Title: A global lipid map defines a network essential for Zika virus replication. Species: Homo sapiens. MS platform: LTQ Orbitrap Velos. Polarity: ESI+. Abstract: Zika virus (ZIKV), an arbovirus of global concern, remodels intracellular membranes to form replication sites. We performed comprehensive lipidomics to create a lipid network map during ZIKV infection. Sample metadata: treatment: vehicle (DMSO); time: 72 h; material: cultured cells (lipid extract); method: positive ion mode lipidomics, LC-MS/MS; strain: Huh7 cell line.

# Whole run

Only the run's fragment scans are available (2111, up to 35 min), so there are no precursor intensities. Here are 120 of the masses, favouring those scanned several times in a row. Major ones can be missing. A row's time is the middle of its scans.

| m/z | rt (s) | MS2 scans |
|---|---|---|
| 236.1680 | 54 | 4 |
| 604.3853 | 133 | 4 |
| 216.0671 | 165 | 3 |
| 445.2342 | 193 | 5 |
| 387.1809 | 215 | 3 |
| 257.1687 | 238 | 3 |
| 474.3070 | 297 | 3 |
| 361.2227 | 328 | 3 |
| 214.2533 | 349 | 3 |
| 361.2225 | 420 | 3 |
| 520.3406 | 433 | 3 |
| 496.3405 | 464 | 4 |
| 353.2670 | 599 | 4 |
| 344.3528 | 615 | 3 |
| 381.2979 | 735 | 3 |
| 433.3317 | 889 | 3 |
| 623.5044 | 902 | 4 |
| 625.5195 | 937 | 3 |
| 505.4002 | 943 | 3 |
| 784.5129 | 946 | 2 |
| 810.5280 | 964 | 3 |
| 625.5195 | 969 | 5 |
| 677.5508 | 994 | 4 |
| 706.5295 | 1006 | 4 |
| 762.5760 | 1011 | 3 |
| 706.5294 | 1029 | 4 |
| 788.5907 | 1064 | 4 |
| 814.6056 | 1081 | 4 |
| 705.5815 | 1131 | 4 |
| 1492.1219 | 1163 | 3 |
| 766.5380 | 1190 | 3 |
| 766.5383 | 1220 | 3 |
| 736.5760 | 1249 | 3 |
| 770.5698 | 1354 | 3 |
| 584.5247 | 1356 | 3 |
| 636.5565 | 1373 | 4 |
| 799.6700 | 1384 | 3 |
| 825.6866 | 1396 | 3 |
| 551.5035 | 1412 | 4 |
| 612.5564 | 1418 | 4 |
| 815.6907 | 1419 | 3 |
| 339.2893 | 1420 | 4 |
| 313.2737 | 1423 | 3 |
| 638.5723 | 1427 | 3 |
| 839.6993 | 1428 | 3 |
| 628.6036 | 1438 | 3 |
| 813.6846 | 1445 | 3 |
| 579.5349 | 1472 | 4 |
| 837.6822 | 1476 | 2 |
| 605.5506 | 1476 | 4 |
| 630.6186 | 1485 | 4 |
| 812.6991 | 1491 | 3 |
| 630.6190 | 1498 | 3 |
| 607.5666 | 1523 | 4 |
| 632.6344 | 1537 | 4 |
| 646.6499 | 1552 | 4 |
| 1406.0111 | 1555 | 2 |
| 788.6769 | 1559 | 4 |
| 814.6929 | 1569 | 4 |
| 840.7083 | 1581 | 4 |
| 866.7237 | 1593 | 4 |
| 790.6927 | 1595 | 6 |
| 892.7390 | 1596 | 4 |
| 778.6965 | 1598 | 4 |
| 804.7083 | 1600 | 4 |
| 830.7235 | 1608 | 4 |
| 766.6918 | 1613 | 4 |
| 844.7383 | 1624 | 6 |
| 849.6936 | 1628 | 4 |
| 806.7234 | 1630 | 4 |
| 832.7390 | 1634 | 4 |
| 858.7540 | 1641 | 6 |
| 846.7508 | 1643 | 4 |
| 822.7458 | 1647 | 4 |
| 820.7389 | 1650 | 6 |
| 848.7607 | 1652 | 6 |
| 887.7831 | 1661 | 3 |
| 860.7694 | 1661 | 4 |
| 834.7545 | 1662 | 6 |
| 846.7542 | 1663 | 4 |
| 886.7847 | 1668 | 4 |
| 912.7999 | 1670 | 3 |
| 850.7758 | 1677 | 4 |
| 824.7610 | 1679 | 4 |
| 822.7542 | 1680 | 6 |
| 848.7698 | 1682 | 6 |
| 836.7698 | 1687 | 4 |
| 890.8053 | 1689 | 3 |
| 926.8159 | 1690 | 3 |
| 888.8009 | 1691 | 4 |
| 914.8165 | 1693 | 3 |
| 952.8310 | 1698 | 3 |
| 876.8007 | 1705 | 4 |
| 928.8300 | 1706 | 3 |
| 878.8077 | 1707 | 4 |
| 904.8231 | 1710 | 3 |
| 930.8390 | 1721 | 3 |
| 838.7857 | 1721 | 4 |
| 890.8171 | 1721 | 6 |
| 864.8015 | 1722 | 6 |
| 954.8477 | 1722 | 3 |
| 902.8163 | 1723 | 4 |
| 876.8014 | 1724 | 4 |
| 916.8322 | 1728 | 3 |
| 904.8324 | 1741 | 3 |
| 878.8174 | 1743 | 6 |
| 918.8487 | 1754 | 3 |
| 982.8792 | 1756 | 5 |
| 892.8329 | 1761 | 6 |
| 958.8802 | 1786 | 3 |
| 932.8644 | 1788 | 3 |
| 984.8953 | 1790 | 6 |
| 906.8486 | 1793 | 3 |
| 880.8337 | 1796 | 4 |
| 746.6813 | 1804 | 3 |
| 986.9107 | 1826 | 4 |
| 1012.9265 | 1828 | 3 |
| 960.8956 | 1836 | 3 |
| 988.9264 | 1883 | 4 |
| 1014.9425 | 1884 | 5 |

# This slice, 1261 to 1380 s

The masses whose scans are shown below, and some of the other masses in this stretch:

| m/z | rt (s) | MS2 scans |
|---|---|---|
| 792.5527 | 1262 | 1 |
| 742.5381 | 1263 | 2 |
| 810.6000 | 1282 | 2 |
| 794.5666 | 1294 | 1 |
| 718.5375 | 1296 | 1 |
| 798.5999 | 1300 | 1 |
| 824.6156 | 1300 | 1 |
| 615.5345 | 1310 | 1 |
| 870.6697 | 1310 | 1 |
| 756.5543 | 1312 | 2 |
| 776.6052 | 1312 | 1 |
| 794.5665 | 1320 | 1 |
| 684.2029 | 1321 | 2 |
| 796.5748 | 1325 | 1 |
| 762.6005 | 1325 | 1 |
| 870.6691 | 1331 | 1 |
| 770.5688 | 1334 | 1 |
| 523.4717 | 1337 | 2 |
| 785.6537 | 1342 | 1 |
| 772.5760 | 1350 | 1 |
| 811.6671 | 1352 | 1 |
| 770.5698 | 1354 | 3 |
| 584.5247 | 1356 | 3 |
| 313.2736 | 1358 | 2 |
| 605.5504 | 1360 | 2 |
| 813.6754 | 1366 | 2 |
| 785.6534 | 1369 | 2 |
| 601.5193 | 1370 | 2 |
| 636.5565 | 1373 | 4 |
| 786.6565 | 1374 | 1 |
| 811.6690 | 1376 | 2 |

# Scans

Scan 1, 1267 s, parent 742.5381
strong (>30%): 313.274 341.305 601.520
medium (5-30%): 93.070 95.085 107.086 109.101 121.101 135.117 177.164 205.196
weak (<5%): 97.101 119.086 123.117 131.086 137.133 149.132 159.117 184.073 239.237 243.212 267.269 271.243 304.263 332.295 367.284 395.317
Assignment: Lipid: PE 36:3 (C41H76NO8P, [M+H]+).
Peak formulas, by exact mass: m/z 93.070 C7H9+; m/z 95.085 C7H11+; m/z 107.086 C8H11+; m/z 109.101 C8H13+; m/z 121.101 C9H13+; m/z 123.117 C9H15+; m/z 135.117 C10H15+; m/z 177.164 C13H21+; m/z 205.196 C15H25+; m/z 313.274 C19H37O3+; m/z 341.305 C21H41O3+; m/z 601.520 C39H69O4+

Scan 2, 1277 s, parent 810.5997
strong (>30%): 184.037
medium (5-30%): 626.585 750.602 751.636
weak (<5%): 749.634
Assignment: Ion C46H85NO8P+, likely [M+H]+ of C46H84NO8P; structure open. Estimated probability 0.82. Likely class: Glycerophospholipids.
Peak formulas, by exact mass: m/z 184.037 C4H11NO5P+

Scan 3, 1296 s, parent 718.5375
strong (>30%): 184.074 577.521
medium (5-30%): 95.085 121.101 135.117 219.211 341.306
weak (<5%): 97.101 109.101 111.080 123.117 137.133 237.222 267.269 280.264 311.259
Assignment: The ion is C39H77NO8P+. Estimated probability 1.00. Likely class: Glycerophospholipids.
Peak formulas, by exact mass: m/z 95.085 C7H11+; m/z 121.101 C9H13+; m/z 135.117 C10H15+; m/z 184.074 C5H15NO4P+; m/z 219.211 C16H27+; m/z 237.222 C16H29O+; m/z 341.306 C21H41O3+; m/z 577.521 C37H69O4+

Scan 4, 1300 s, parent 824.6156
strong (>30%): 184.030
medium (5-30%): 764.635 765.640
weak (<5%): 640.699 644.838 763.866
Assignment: Ion C47H87NO8P+, likely [M+H]+ of C47H86NO8P; structure open. Estimated probability 0.81. Likely class: Glycerophospholipids.

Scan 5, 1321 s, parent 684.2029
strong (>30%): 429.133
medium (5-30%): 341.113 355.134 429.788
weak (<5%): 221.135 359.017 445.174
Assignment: Reads as siloxane background ion. This scan alone may not settle the call. Estimated probability 0.93.

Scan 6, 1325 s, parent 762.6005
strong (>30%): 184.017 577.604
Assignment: Probably PC 34:0, C42H84NO8P, as [M+H]+. Estimated probability 0.79.
Peak formulas, by exact mass: m/z 184.017 C7H7NO3P+

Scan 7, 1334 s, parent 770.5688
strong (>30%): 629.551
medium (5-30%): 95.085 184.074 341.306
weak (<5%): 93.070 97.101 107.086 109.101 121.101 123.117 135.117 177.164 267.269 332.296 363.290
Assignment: The ion is C43H81NO8P+. Estimated probability 1.00. Likely class: Glycerophospholipids.
Peak formulas, by exact mass: m/z 93.070 C7H9+; m/z 95.085 C7H11+; m/z 109.101 C8H13+; m/z 121.101 C9H13+; m/z 177.164 C13H21+; m/z 184.074 C5H15NO4P+; m/z 332.296 C22H38NO+; m/z 341.306 C21H41O3+; m/z 629.551 C41H73O4+

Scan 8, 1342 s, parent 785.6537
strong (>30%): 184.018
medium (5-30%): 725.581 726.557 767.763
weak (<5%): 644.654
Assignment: Ion formula probably C45H90N2O6P+. This scan alone may not settle the call.

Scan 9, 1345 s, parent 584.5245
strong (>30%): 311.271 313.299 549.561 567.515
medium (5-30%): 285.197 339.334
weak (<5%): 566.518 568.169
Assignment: Ion formula probably C35H70NO5+. Some main peaks are unassigned, so the spectrum may be mixed.

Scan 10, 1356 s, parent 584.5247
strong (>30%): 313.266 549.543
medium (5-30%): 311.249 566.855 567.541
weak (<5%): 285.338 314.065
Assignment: Ion formula probably C35H70NO5+. This scan alone may not settle the call. Some main peaks are unassigned, so the spectrum may be mixed.

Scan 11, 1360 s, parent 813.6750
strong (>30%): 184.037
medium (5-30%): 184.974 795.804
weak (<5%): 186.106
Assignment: Ion formula probably C45H93N2NaO6P+. What was isolated is the M+2 isotope of that ion. Estimated probability 0.61.

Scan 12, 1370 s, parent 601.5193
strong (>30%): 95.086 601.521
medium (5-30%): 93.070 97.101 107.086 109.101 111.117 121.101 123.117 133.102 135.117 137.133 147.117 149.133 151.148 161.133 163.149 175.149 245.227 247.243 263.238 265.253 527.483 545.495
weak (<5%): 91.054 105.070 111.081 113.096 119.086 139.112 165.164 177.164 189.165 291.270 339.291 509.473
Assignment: Ion formula probably C39H69O4+. Estimated probability 0.85.
Peak formulas, by exact mass: m/z 91.054 C7H7+; m/z 93.070 C7H9+; m/z 95.086 C7H11+; m/z 97.101 C7H13+; m/z 105.070 C8H9+; m/z 107.086 C8H11+; m/z 109.101 C8H13+; m/z 111.081 C7H11O+; m/z 111.117 C8H15+; m/z 113.096 C7H13O+; m/z 119.086 C9H11+; m/z 121.101 C9H13+; m/z 123.117 C9H15+; m/z 133.102 C10H13+; m/z 135.117 C10H15+; m/z 137.133 C10H17+; m/z 139.112 C9H15O+; m/z 147.117 C11H15+; m/z 149.133 C11H17+; m/z 151.148 C11H19+; m/z 161.133 C12H17+; m/z 163.149 C12H19+; m/z 165.164 C12H21+; m/z 175.149 C13H19+; m/z 177.164 C13H21+; m/z 189.165 C14H21+; m/z 245.227 C18H29+; m/z 247.243 C18H31+; m/z 263.238 C18H31O+; m/z 265.253 C18H33O+; m/z 291.270 C20H35O+; m/z 339.291 C21H39O3+; m/z 509.473 C36H61O+; m/z 527.483 C36H63O2+; m/z 545.495 C36H65O3+; m/z 601.521 C39H69O4+ precursor

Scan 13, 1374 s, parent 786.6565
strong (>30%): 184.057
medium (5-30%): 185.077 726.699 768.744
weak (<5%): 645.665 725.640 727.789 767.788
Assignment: Ion formula probably C45H90N2O6P+. What was isolated is the M+1 isotope of that ion.

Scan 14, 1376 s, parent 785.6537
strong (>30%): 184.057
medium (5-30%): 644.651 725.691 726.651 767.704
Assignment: The ion is C45H90N2O6P+. This scan alone may not settle the call. Some main peaks are unassigned, so the spectrum may be mixed.

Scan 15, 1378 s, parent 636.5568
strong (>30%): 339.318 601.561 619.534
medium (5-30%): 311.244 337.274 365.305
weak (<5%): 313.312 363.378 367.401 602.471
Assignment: Ion C39H74NO5+, likely [M+NH4]+ of C39H70O5; structure open.

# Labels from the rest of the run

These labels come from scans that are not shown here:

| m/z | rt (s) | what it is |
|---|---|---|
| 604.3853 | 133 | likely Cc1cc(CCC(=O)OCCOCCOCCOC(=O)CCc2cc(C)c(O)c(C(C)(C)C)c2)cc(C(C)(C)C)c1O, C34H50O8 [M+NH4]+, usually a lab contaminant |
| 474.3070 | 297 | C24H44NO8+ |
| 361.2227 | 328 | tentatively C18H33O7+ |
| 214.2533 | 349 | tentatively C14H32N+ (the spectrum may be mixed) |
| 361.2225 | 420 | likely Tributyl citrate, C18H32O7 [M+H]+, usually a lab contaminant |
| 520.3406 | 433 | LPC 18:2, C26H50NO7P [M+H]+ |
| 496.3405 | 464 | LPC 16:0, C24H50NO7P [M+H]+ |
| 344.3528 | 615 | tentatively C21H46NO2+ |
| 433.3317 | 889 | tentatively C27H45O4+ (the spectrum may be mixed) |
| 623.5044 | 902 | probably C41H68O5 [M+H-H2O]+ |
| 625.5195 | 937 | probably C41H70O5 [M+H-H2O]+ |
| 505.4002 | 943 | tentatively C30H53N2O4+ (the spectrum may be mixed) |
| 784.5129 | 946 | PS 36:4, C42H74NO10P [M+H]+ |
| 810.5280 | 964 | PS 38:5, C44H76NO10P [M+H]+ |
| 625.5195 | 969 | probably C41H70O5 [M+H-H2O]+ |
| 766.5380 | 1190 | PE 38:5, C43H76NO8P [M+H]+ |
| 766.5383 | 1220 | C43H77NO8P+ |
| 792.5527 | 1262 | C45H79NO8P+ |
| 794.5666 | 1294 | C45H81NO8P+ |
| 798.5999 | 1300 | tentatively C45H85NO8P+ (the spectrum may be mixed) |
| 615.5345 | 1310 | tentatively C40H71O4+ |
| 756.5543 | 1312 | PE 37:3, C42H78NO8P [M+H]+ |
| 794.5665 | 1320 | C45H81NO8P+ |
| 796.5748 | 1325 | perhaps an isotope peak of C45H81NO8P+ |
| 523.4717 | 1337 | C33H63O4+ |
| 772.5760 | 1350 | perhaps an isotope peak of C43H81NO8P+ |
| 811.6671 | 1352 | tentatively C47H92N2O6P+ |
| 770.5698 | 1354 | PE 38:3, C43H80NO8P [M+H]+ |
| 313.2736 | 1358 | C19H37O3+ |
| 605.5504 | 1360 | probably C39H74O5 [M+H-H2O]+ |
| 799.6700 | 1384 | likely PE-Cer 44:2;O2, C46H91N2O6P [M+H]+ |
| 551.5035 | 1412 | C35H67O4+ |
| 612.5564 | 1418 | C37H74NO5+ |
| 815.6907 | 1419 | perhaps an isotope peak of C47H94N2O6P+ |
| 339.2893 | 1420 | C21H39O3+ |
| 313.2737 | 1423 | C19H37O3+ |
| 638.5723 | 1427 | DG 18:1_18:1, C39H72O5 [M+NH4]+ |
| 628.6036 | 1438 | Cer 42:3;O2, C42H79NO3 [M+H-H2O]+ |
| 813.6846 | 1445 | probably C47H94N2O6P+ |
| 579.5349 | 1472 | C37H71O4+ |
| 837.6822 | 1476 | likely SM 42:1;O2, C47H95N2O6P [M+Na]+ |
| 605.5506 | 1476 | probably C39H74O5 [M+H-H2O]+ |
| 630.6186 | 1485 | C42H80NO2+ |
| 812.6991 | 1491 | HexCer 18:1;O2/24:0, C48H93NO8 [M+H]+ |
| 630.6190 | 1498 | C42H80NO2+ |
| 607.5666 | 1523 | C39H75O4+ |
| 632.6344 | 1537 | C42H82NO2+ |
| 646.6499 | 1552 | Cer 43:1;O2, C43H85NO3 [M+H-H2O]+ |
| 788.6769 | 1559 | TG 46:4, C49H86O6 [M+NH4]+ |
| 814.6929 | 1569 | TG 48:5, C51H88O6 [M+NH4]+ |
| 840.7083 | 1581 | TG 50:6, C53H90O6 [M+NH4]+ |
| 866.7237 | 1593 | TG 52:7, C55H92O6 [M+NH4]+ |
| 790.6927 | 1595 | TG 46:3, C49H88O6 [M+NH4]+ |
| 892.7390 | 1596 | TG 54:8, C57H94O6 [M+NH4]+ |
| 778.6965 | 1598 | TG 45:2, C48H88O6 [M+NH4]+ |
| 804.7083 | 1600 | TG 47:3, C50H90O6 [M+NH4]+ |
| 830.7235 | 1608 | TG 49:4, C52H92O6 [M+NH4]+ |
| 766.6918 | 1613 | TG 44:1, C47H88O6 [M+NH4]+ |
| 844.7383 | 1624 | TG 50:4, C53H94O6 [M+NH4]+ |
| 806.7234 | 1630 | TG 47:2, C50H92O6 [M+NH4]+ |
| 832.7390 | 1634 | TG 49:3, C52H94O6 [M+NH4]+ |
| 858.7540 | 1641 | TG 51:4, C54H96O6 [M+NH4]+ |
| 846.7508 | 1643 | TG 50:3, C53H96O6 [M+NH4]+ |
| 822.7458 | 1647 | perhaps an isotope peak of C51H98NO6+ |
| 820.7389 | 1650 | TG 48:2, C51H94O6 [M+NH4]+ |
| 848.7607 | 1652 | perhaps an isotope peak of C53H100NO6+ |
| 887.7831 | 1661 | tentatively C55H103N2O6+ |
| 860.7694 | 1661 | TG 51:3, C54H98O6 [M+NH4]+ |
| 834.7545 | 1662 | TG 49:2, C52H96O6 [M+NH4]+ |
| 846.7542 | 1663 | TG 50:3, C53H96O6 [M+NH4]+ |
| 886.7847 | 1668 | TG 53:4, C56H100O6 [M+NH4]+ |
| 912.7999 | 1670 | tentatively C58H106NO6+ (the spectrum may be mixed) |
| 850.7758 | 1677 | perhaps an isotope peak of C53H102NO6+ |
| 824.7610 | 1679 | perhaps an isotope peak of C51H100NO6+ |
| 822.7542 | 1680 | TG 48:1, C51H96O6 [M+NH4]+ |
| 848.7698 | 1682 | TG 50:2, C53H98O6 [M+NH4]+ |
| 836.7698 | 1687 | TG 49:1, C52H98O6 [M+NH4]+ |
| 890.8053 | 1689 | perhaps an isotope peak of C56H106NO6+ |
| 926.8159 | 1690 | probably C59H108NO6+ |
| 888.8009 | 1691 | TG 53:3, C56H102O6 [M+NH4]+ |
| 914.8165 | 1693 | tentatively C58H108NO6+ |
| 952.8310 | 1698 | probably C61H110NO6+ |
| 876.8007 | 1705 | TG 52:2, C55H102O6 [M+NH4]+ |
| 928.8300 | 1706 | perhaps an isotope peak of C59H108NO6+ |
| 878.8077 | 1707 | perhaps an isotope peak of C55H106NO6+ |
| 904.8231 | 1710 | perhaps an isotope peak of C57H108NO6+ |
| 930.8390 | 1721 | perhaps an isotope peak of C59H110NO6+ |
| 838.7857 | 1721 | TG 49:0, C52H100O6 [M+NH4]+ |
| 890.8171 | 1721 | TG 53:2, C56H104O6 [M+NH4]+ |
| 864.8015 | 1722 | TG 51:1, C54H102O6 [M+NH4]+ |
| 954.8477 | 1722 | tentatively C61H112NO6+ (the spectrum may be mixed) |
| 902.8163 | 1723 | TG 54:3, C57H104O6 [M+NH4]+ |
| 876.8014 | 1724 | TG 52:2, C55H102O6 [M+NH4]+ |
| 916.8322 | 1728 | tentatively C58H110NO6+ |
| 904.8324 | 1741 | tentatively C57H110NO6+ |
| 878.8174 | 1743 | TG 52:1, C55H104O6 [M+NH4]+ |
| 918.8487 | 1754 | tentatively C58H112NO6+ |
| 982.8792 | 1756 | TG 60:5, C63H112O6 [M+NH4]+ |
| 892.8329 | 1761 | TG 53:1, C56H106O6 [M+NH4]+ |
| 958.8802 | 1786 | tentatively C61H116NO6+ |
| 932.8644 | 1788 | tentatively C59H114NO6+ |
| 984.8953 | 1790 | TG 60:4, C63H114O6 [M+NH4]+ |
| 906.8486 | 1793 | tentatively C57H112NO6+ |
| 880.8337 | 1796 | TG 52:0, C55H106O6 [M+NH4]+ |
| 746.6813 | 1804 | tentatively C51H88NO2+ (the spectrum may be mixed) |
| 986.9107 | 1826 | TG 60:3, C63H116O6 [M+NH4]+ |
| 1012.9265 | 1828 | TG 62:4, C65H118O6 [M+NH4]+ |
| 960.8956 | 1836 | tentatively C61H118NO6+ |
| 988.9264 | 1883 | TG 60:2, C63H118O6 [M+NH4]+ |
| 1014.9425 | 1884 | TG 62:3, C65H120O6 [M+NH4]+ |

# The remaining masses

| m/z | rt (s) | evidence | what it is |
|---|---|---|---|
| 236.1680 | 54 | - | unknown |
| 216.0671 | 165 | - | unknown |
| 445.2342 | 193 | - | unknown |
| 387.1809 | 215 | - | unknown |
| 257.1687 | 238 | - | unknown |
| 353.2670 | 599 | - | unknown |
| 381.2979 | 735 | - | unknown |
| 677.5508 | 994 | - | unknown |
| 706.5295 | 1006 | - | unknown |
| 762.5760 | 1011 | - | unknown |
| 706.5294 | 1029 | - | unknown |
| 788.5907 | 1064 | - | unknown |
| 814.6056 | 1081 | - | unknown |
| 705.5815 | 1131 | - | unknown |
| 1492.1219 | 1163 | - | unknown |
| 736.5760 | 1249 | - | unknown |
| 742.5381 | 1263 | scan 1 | PE 36:3, C41H76NO8P [M+H]+ |
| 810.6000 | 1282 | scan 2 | probably C46H84NO8P [M+H]+ |
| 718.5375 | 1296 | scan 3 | C39H77NO8P+ |
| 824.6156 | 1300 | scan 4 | probably C47H86NO8P [M+H]+ |
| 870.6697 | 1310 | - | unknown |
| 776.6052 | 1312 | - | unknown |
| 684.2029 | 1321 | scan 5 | probably a siloxane background ion |
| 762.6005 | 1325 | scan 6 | likely PC 34:0, C42H84NO8P [M+H]+ |
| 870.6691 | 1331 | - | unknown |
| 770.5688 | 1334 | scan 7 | C43H81NO8P+ |
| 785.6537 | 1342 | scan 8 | tentatively C45H90N2O6P+ |
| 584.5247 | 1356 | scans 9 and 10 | tentatively C35H70NO5+ (the spectrum may be mixed) |
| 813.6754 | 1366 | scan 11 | perhaps an isotope peak of C45H93N2NaO6P+ |
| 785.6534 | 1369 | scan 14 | probably C45H90N2O6P+ (the spectrum may be mixed) |
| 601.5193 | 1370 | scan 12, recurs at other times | tentatively C39H69O4+ (perhaps background, or a peak's tail) |
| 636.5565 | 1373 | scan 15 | probably C39H70O5 [M+NH4]+ |
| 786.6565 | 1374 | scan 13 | perhaps an isotope peak of C45H90N2O6P+ |
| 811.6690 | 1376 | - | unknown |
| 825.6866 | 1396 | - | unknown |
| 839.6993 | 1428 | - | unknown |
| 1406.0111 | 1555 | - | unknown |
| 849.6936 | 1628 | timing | probably [M+Na]+ of the molecule that gives 844.7383 (TG 50:4) |

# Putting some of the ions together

- At 1624 s, 2 masses probably come from one molecule, TG 50:4 (C53H94O6): 844.7383 [M+NH4]+ and 849.6936 [M+Na]+.